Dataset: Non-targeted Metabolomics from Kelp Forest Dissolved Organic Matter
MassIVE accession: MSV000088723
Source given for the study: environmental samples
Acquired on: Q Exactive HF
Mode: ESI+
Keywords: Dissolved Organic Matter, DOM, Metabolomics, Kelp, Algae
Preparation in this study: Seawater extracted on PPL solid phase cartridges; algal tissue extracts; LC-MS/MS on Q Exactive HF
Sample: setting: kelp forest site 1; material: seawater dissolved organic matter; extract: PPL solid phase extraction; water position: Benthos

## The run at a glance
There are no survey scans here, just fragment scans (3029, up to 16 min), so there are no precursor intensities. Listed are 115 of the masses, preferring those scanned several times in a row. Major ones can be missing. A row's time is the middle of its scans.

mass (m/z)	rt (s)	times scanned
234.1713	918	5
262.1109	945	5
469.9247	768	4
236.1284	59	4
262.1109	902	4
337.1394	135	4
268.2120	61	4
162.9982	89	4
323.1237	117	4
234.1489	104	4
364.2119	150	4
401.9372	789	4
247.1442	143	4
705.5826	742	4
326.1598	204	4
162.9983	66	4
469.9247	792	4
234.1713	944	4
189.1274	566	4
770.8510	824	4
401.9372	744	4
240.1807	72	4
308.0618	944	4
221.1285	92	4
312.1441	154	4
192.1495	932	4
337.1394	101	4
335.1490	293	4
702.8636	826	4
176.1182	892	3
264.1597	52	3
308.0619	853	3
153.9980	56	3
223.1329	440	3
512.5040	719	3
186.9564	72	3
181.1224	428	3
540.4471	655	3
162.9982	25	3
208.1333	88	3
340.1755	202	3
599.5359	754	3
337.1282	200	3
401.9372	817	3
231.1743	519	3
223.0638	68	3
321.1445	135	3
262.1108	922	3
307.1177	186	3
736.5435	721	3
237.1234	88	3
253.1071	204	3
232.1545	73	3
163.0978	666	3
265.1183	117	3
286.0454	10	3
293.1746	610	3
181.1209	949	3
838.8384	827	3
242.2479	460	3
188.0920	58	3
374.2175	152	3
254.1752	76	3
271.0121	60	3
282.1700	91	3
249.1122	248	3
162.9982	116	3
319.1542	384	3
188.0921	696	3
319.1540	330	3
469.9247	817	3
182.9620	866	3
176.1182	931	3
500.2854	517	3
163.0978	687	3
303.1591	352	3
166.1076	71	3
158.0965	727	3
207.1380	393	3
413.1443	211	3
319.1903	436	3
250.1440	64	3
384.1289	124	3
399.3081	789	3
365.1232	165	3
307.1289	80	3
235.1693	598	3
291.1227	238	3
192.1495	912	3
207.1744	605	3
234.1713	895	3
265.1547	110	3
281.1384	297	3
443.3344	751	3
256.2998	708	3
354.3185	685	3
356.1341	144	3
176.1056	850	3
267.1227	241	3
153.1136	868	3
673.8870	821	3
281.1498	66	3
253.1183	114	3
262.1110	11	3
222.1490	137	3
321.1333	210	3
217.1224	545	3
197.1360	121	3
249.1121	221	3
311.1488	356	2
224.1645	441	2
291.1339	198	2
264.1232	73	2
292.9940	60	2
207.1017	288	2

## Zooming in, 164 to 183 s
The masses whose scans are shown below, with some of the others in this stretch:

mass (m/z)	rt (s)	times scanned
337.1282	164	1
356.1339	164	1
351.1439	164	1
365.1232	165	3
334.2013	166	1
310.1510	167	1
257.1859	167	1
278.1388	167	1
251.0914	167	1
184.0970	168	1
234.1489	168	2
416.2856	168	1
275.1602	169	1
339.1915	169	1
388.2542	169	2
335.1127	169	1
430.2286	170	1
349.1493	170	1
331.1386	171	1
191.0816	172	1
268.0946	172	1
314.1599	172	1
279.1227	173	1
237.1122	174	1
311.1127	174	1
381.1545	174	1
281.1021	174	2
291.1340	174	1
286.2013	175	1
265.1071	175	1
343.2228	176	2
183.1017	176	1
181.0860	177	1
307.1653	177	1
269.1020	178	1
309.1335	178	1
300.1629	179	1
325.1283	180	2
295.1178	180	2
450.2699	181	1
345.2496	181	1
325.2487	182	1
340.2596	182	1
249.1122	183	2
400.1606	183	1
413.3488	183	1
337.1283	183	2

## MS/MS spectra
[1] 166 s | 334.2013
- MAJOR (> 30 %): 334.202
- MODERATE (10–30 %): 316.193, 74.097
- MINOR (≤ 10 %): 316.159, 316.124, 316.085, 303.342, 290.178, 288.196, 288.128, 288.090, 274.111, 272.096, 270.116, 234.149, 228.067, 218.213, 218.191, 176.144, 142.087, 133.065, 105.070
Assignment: Composition C19H28NO4+; not identified further.

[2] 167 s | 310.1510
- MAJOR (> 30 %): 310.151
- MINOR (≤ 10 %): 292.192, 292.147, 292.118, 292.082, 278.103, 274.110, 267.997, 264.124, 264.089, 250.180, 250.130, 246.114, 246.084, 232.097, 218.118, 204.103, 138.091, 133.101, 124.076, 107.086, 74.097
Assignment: Precursor loses C2H4O2 to 250.130. Small ions: 124.076 C7H10NO+, 107.086 C8H11+, 74.097 C4H12N+. Formula: undetermined. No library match.

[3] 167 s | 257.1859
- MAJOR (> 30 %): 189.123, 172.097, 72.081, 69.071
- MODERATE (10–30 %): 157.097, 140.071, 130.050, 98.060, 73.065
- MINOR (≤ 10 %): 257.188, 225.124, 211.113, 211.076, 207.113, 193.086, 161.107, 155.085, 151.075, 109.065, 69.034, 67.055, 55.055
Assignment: Ion C13H25N2O3+, likely [M+H]+ of C13H24N2O3; structure open. Confidence 0.85.
Peak formulas, by exact mass: m/z 257.188 precursor; m/z 189.123 C8H17N2O3+ (loss of C5H8); m/z 172.097 C8H14NO3+ (loss of C5H11N); m/z 161.107 C10H13N2+; m/z 157.097 C7H13N2O2+ (loss of C6H12O); m/z 140.071 C7H10NO2+ (loss of C6H15NO); m/z 130.050 C5H8NO3+ (loss of C8H17N); m/z 109.065 C7H9O+ (loss of C6H16N2O2); m/z 98.060 C5H8NO+ (loss of C8H17NO2); m/z 73.065 C4H9O+ (loss of C9H16N2O2); m/z 72.081 C4H10N+ (loss of C9H15NO3); m/z 69.071 C5H9+ (loss of C8H16N2O3); m/z 69.034 C4H5O+ (loss of C9H20N2O2); m/z 67.055 C5H7+ (loss of C8H18N2O3); m/z 55.055 C4H7+

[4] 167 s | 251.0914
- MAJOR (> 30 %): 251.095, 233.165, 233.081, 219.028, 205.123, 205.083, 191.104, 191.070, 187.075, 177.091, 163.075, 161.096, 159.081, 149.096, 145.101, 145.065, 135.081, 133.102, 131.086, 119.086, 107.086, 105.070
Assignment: Composition C13H15O5+; not identified further. Confidence 1.00.
Peak formulas, by exact mass: m/z 233.081 C13H13O4+ (loss of H2O); m/z 191.070 C11H11O3+ (loss of C2H4O2); m/z 177.091 C11H13O2+ (loss of C2H2O3); m/z 163.075 C10H11O2+ (loss of C3H4O3); m/z 161.096 C11H13O+ (loss of C2H2O4); m/z 159.081 C11H11O+ (loss of C2H4O4); m/z 149.096 C10H13O+ (loss of C3H2O4); m/z 145.101 C11H13+ (loss of C2H2O5); m/z 145.065 C10H9O+ (loss of C3H6O4); m/z 135.081 C9H11O+ (loss of C4H4O4); m/z 133.102 C10H13+ (loss of C3H2O5); m/z 131.086 C10H11+ (loss of C3H4O5); m/z 119.086 C9H11+ (loss of C4H4O5); m/z 107.086 C8H11+ (loss of C5H4O5); m/z 105.070 C8H9+ (loss of C5H6O5)

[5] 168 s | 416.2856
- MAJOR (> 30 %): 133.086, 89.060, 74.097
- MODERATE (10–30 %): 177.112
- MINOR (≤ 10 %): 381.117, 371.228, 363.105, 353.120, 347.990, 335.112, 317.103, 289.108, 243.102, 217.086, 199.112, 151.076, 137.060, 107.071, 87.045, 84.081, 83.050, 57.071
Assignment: Tentative composition C18H42NO9+. Confidence 0.57.
Peak formulas, by exact mass: m/z 371.228 C16H35O9+ (loss of C2H7N); m/z 177.112 C8H17O4+; m/z 133.086 C6H13O3+; m/z 89.060 C4H9O2+; m/z 57.071 C4H9+

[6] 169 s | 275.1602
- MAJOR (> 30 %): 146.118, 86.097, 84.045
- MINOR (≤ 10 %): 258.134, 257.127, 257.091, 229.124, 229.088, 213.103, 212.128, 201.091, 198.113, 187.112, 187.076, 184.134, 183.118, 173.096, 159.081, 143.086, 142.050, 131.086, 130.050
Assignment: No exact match. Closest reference: gamma-Glutamylleucine, CC(C)CC(NC(=O)CCC(N)C(=O)O)C(=O)O ([M+H]+ 261.1445), shifted by +14.0157 (+CH2). So [M+H]+ of C12H22N2O5. Most simply one more CH2 (methylated form or homolog), position undetermined. The scaffold is a hypothesis.
Peak formulas, by exact mass: m/z 258.134 C12H20NO5+ (loss of NH3); m/z 212.128 C11H18NO3+ (loss of CH5NO2); m/z 198.113 C10H16NO3+ (loss of C2H7NO2); m/z 184.134 C10H18NO2+ (loss of C2H5NO3); m/z 146.118 C7H16NO2+ (loss of C5H7NO3); m/z 142.050 C6H8NO3+ (loss of C6H15NO2); m/z 130.050 C5H8NO3+ (loss of C7H15NO2); m/z 86.097 C5H12N+ (loss of C7H11NO5); m/z 84.045 C4H6NO+ (loss of C8H17NO4)

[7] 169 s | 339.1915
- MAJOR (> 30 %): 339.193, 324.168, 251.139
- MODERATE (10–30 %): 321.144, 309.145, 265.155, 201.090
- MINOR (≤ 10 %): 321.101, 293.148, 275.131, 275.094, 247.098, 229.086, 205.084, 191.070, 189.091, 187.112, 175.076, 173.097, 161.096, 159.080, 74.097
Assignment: Tentative composition C17H27N2O5+. This scan alone may not settle the call. Confidence 0.77.
Peak formulas, by exact mass: m/z 339.193 precursor; m/z 324.168 C16H24N2O5+•; m/z 309.145 C15H21N2O5+ (loss of C2H6); m/z 265.155 C14H21N2O3+ (loss of C3H6O2); m/z 251.139 C13H19N2O3+ (loss of C4H8O2); m/z 229.086 C14H13O3+; m/z 191.070 C11H11O3+ (loss of C6H16N2O2); m/z 189.091 C12H13O2+ (loss of C5H14N2O3); m/z 187.112 C13H15O+ (loss of C4H12N2O4); m/z 175.076 C11H11O2+ (loss of C6H16N2O3); m/z 173.097 C12H13O+ (loss of C5H14N2O4); m/z 161.096 C11H13O+ (loss of C6H14N2O4); m/z 159.080 C11H11O+ (loss of C6H16N2O4); m/z 74.097 C4H12N+

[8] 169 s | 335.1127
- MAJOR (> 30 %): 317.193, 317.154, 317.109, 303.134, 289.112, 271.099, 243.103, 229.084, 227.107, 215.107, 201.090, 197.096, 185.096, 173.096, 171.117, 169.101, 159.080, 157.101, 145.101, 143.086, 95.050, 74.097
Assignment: Tentative composition C17H19O7+. Confidence 0.60.
Peak formulas, by exact mass: m/z 243.103 C15H15O3+ (loss of C2H4O4); m/z 227.107 C15H15O2+ (loss of C2H4O5); m/z 215.107 C14H15O2+ (loss of C3H4O5); m/z 197.096 C14H13O+ (loss of C3H6O6); m/z 185.096 C13H13O+ (loss of C4H6O6); m/z 173.096 C12H13O+ (loss of C5H6O6); m/z 171.117 C13H15+ (loss of C4H4O7); m/z 169.101 C13H13+ (loss of C4H6O7); m/z 159.080 C11H11O+ (loss of C6H8O6); m/z 157.101 C12H13+ (loss of C5H6O7); m/z 145.101 C11H13+ (loss of C6H6O7); m/z 143.086 C11H11+ (loss of C6H8O7); m/z 95.050 C6H7O+

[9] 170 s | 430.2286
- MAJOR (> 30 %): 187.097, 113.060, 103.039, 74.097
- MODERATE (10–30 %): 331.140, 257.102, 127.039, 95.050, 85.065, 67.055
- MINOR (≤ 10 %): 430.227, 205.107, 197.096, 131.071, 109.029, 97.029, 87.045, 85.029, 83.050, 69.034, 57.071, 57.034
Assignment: Small ions: 131.071 C6H11O3+, 127.039 C6H7O3+, 113.060 C6H9O2+, 109.029 C6H5O2+, 103.039 C4H7O3+, 95.050 C6H7O+, 85.065 C5H9O+. Formula: undetermined. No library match.

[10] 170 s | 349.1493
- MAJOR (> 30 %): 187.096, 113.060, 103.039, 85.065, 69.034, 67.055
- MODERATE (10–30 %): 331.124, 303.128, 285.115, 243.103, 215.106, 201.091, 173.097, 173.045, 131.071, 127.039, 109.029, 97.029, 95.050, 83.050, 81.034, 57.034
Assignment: Composition C15H25O9+; not identified further. Confidence 0.96.
Peak formulas, by exact mass: m/z 215.106 C14H15O2+; m/z 201.091 C13H13O2+; m/z 187.096 C9H15O4+ (loss of C6H10O5); m/z 173.097 C12H13O+; m/z 173.045 C7H9O5+ (loss of C8H16O4); m/z 131.071 C6H11O3+; m/z 127.039 C6H7O3+; m/z 113.060 C6H9O2+; m/z 109.029 C6H5O2+; m/z 103.039 C4H7O3+; m/z 97.029 C5H5O2+; m/z 95.050 C6H7O+; m/z 85.065 C5H9O+; m/z 83.050 C5H7O+; m/z 81.034 C5H5O+; m/z 69.034 C4H5O+; m/z 67.055 C5H7+; m/z 57.034 C3H5O+

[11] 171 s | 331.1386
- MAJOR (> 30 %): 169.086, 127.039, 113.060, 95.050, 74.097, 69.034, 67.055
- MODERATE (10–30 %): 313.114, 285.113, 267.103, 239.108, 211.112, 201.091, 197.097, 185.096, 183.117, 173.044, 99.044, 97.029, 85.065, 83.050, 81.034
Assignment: Tentative composition C15H23O8+. Confidence 0.86.
Peak formulas, by exact mass: m/z 201.091 C13H13O2+; m/z 197.097 C14H13O+; m/z 185.096 C13H13O+; m/z 183.117 C14H15+; m/z 173.044 C7H9O5+ (loss of C8H14O3); m/z 169.086 C9H13O3+ (loss of C6H10O5); m/z 127.039 C6H7O3+; m/z 113.060 C6H9O2+; m/z 99.044 C5H7O2+; m/z 97.029 C5H5O2+; m/z 95.050 C6H7O+; m/z 85.065 C5H9O+; m/z 83.050 C5H7O+; m/z 81.034 C5H5O+; m/z 69.034 C4H5O+; m/z 67.055 C5H7+

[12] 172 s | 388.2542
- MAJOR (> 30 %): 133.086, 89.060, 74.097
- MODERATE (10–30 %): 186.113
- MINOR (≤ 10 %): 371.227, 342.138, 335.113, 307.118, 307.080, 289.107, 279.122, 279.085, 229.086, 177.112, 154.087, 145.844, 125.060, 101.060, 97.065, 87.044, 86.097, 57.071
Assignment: Composition C16H38NO9+; not identified further. Confidence 0.91.
Peak formulas, by exact mass: m/z 186.113 C9H16NO3+; m/z 177.112 C8H17O4+; m/z 154.087 C8H12NO2+; m/z 133.086 C6H13O3+; m/z 101.060 C5H9O2+; m/z 89.060 C4H9O2+; m/z 57.071 C4H9+

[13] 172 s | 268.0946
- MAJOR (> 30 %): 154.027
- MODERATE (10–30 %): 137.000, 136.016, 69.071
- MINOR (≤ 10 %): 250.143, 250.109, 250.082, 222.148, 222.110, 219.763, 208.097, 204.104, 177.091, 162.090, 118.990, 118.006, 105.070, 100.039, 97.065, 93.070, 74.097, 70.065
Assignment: Probably not a sample metabolite as such: calcium adduct ion, CaC7H20N2O6+. Confidence 0.55.

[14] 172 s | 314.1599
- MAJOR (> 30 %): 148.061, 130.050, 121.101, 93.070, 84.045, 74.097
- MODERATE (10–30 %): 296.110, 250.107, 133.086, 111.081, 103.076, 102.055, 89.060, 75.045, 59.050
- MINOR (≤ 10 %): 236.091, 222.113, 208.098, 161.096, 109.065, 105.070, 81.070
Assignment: Level 3: C15H23NO6 | [M+H]+ | CC(=CCNC(CCC(=O)O)C(=O)O)CCC=C(C)C(=O)O or isomer.
Peak formulas, by exact mass: m/z 148.061 C5H10NO4+ (loss of C10H14O2); m/z 130.050 C5H8NO3+ (loss of C10H16O3); m/z 121.101 C9H13+ (loss of C6H11NO6); m/z 111.081 C7H11O+; m/z 105.070 C8H9+; m/z 102.055 C4H8NO2+; m/z 93.070 C7H9+; m/z 84.045 C4H6NO+; m/z 81.070 C6H9+; m/z 75.045 C3H7O2+

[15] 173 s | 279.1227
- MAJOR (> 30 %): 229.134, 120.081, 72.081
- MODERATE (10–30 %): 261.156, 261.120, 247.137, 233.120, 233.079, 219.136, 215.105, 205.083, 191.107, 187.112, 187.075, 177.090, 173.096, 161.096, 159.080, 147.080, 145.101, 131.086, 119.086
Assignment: Precursor loses C5H8O4 to 147.080. Small ions: 147.080 C10H11O+, 131.086 C10H11+, 120.081 C8H10N+, 119.086 C9H11+, 72.081 C4H10N+. Formula: undetermined. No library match.

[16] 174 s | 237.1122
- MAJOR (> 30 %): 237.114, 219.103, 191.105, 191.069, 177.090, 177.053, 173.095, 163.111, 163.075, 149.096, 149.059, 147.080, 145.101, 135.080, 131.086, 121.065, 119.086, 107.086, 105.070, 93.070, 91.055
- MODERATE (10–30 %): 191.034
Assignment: Ion C13H17O4+, likely [M+H]+ of C13H16O4; structure open. Confidence 0.84.
Peak formulas, by exact mass: m/z 237.114 precursor; m/z 219.103 C13H15O3+ (loss of H2O); m/z 163.075 C10H11O2+ (loss of C3H6O2); m/z 149.096 C10H13O+ (loss of C3H4O3); m/z 149.059 C9H9O2+ (loss of C4H8O2); m/z 147.080 C10H11O+ (loss of C3H6O3); m/z 145.101 C11H13+ (loss of C2H4O4); m/z 135.080 C9H11O+ (loss of C4H6O3); m/z 131.086 C10H11+ (loss of C3H6O4); m/z 121.065 C8H9O+ (loss of C5H8O3); m/z 119.086 C9H11+ (loss of C4H6O4); m/z 107.086 C8H11+ (loss of C5H6O4); m/z 105.070 C8H9+ (loss of C5H8O4); m/z 93.070 C7H9+ (loss of C6H8O4); m/z 91.055 C7H7+ (loss of C6H10O4)

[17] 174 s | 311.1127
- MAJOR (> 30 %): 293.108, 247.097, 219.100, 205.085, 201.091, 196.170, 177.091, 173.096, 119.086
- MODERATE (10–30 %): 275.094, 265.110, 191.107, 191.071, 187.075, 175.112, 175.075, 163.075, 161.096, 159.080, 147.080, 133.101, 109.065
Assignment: Ion C15H19O7+, likely [M+H]+ of C15H18O7; structure open. Confidence 0.93.
Peak formulas, by exact mass: m/z 247.097 C14H15O4+ (loss of CH2O2 + H2O); m/z 201.091 C13H13O2+ (loss of C2H6O5); m/z 191.107 C12H15O2+ (loss of C3H4O5); m/z 191.071 C11H11O3+ (loss of C4H8O4); m/z 187.075 C12H11O2+ (loss of C3H8O5); m/z 177.091 C11H13O2+ (loss of C4H6O5); m/z 175.112 C12H15O+ (loss of C3H4O6); m/z 175.075 C11H11O2+ (loss of C4H8O5); m/z 173.096 C12H13O+ (loss of C3H6O6); m/z 163.075 C10H11O2+ (loss of C5H8O5); m/z 161.096 C11H13O+ (loss of C4H6O6); m/z 159.080 C11H11O+ (loss of C4H8O6); m/z 147.080 C10H11O+ (loss of C5H8O6); m/z 133.101 C10H13+ (loss of C5H6O7); m/z 119.086 C9H11+ (loss of C6H8O7); m/z 109.065 C7H9O+

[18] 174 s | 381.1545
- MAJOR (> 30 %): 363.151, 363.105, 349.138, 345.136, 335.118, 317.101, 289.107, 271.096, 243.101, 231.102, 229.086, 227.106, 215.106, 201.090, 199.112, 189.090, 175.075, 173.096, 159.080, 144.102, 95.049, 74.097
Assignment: Tentative composition C19H25O8+. Confidence 0.58.
Peak formulas, by exact mass: m/z 289.107 C16H17O5+ (loss of C3H8O3); m/z 243.101 C15H15O3+ (loss of C4H10O5); m/z 231.102 C14H15O3+ (loss of C5H10O5); m/z 229.086 C14H13O3+ (loss of C5H12O5); m/z 215.106 C14H15O2+ (loss of C5H10O6); m/z 199.112 C14H15O+ (loss of C5H10O7); m/z 175.075 C11H11O2+; m/z 173.096 C12H13O+; m/z 159.080 C11H11O+; m/z 95.049 C6H7O+
Chance of each structure for C19H24O8 [M+H]+: 8-Oxodiacetoxyscirpenol, CC(=O)OCC12CC(=O)C(C)=CC1OC1C(O)C(OC(C)=O)C2(C)C12CO2, p=0.18; 3,15-Diacetyldeoxynivalenol, CC(=O)OCC12C(C=C(C)C(=O)C1O)OC1C(OC(C)=O)CC2(C)C12CO2, p=0.09; CC(=O)OCC12C(C=C(C)C(=O)C1OC(C)=O)OC1C(O)CC2(C)C12CO2, p=0.03; other, p=0.70

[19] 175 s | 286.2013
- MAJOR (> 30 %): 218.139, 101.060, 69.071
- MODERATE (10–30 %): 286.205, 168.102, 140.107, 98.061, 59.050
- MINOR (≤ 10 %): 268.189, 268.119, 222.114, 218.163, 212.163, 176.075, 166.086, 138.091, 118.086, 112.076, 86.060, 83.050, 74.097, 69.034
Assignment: Composition C15H28NO4+; not identified further. Confidence 0.95.
Peak formulas, by exact mass: m/z 286.205 precursor; m/z 218.139 C10H20NO4+ (loss of C5H8); m/z 168.102 C9H14NO2+ (loss of C6H14O2); m/z 140.107 C8H14NO+ (loss of C7H14O3); m/z 138.091 C8H12NO+ (loss of C7H16O3); m/z 118.086 C5H12NO2+ (loss of C10H16O2); m/z 101.060 C5H9O2+ (loss of C10H19NO2); m/z 98.061 C5H8NO+ (loss of C10H20O3); m/z 86.060 C4H8NO+; m/z 74.097 C4H12N+; m/z 69.071 C5H9+; m/z 59.050 C3H7O+

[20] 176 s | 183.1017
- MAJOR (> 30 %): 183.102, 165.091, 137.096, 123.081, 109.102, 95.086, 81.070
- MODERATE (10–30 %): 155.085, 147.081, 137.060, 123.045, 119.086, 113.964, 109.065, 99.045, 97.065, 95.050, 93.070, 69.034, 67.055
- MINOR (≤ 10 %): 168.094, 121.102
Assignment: Composition C10H15O3+; not identified further. Confidence 1.00.
Peak formulas, by exact mass: m/z 183.102 precursor; m/z 165.091 C10H13O2+ (loss of H2O); m/z 147.081 C10H11O+ (loss of 2 H2O); m/z 137.096 C9H13O+ (loss of CH2O2); m/z 137.060 C8H9O2+ (loss of C2H6O); m/z 123.081 C8H11O+ (loss of C2H4O2); m/z 123.045 C7H7O2+ (loss of C3H8O); m/z 121.102 C9H13+ (loss of CH2O3); m/z 119.086 C9H11+ (loss of CH2O2 + H2O); m/z 109.102 C8H13+ (loss of C2H2O3); m/z 109.065 C7H9O+ (loss of C3H6O2); m/z 99.045 C5H7O2+ (loss of C5H8O); m/z 97.065 C6H9O+ (loss of C4H6O2); m/z 95.086 C7H11+ (loss of C3H4O3); m/z 95.050 C6H7O+ (loss of C4H8O2); m/z 93.070 C7H9+ (loss of C3H6O3); m/z 81.070 C6H9+ (loss of C4H6O3); m/z 69.034 C4H5O+ (loss of C6H10O2); m/z 67.055 C5H7+ (loss of C5H8O3)

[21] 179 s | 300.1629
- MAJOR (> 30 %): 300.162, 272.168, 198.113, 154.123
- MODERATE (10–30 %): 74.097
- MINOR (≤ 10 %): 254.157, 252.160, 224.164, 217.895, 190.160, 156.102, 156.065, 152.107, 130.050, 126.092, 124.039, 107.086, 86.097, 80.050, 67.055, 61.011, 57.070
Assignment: Tentative composition C15H26NO3S+. Another ion of the same compound would help confirm this. Confidence 0.53.
Peak formulas, by exact mass: m/z 300.162 precursor; m/z 272.168 C14H26NO2S+ (loss of CO); m/z 252.160 C14H22NO3+ (loss of CH4S); m/z 224.164 C13H22NO2+ (loss of C2H4OS); m/z 198.113 C10H16NO3+ (loss of C5H10S); m/z 156.102 C8H14NO2+ (loss of C7H12OS); m/z 156.065 C7H10NO3+ (loss of C8H16S); m/z 154.123 C9H16NO+ (loss of C6H10O2S); m/z 152.107 C9H14NO+ (loss of C6H12O2S); m/z 130.050 C5H8NO3+ (loss of C10H18S); m/z 80.050 C5H6N+; m/z 74.097 C4H12N+

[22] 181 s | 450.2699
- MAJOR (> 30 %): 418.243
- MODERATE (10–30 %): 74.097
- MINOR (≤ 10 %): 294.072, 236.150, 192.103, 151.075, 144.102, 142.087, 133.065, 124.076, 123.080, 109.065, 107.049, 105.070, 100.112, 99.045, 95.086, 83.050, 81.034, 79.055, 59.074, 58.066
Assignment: Ranked ion formulas (unconfirmed): C21H40NO9+ 0.81. Under C21H40NO9+: fragments: 418.243 C20H36NO8+, 236.150 C10H22NO5+, 151.075 C9H11O2+, 123.080 C8H11O+, 105.070 C8H9+. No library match.

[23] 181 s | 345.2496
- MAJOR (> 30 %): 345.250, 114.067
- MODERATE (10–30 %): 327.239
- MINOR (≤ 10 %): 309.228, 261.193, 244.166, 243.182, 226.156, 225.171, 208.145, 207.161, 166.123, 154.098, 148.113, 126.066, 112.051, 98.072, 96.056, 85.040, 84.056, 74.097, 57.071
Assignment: Ion C16H33N4O4+, likely [M+H]+ of C16H32N4O4; structure open. Confidence 0.85.
Peak formulas, by exact mass: m/z 345.250 precursor; m/z 327.239 C16H31N4O3+ (loss of H2O); m/z 309.228 C16H29N4O2+ (loss of 2 H2O); m/z 261.193 C11H25N4O3+ (loss of C5H8O); m/z 244.166 C11H22N3O3+ (loss of C5H11NO); m/z 243.182 C11H23N4O2+ (loss of C5H10O2); m/z 226.156 C11H20N3O2+ (loss of C5H13NO2); m/z 225.171 C11H21N4O+ (loss of C5H12O3); m/z 166.123 C10H16NO+ (loss of C6H17N3O3); m/z 154.098 C7H12N3O+ (loss of C9H21NO3); m/z 126.066 C5H8N3O+; m/z 114.067 C4H8N3O+; m/z 112.051 C4H6N3O+; m/z 98.072 C4H8N3+; m/z 96.056 C4H6N3+; m/z 85.040 C3H5N2O+; m/z 84.056 C3H6N3+; m/z 74.097 C4H12N+

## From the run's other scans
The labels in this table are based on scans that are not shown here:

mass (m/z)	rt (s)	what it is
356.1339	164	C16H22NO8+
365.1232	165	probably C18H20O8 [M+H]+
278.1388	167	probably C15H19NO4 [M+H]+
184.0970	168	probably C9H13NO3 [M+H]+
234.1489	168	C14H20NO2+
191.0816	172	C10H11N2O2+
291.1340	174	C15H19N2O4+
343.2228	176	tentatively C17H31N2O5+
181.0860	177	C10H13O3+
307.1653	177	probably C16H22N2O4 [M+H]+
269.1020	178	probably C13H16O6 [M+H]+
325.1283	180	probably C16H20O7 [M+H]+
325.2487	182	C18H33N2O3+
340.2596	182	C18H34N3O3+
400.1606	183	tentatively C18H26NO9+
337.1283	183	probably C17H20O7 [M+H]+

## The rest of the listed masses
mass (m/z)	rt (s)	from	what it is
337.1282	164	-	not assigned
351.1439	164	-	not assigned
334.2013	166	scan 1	probably C19H28NO4+
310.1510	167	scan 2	not assigned
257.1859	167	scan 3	probably C13H24N2O3 [M+H]+
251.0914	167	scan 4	C13H15O5+
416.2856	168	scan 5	tentatively C18H42NO9+, in a PEG-type series, so probably a contaminant
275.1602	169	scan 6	probably C12H22N2O5 [M+H]+
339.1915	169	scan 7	tentatively C17H27N2O5+
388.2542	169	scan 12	C16H38NO9+
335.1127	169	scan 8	tentatively C17H19O7+
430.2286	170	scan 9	not assigned
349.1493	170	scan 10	C15H25O9+
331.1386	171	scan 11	tentatively C15H23O8+
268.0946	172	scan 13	probably a calcium adduct ion
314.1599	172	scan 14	tentatively CC(=CCNC(CCC(=O)O)C(=O)O)CCC=C(C)C(=O)O or an isomer, C15H23NO6 [M+H]+
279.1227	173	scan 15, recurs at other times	not assigned (perhaps background, or a peak's tail)
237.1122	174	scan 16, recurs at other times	probably C13H16O4 [M+H]+ (perhaps background, or a peak's tail)
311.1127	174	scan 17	probably C15H18O7 [M+H]+
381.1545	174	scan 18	tentatively C19H25O8+
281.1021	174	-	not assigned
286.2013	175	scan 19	C15H28NO4+
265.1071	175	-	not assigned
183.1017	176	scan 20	C10H15O3+
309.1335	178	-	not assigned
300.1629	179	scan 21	tentatively C15H26NO3S+
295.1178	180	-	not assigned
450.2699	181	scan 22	not assigned
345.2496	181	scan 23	probably C16H32N4O4 [M+H]+
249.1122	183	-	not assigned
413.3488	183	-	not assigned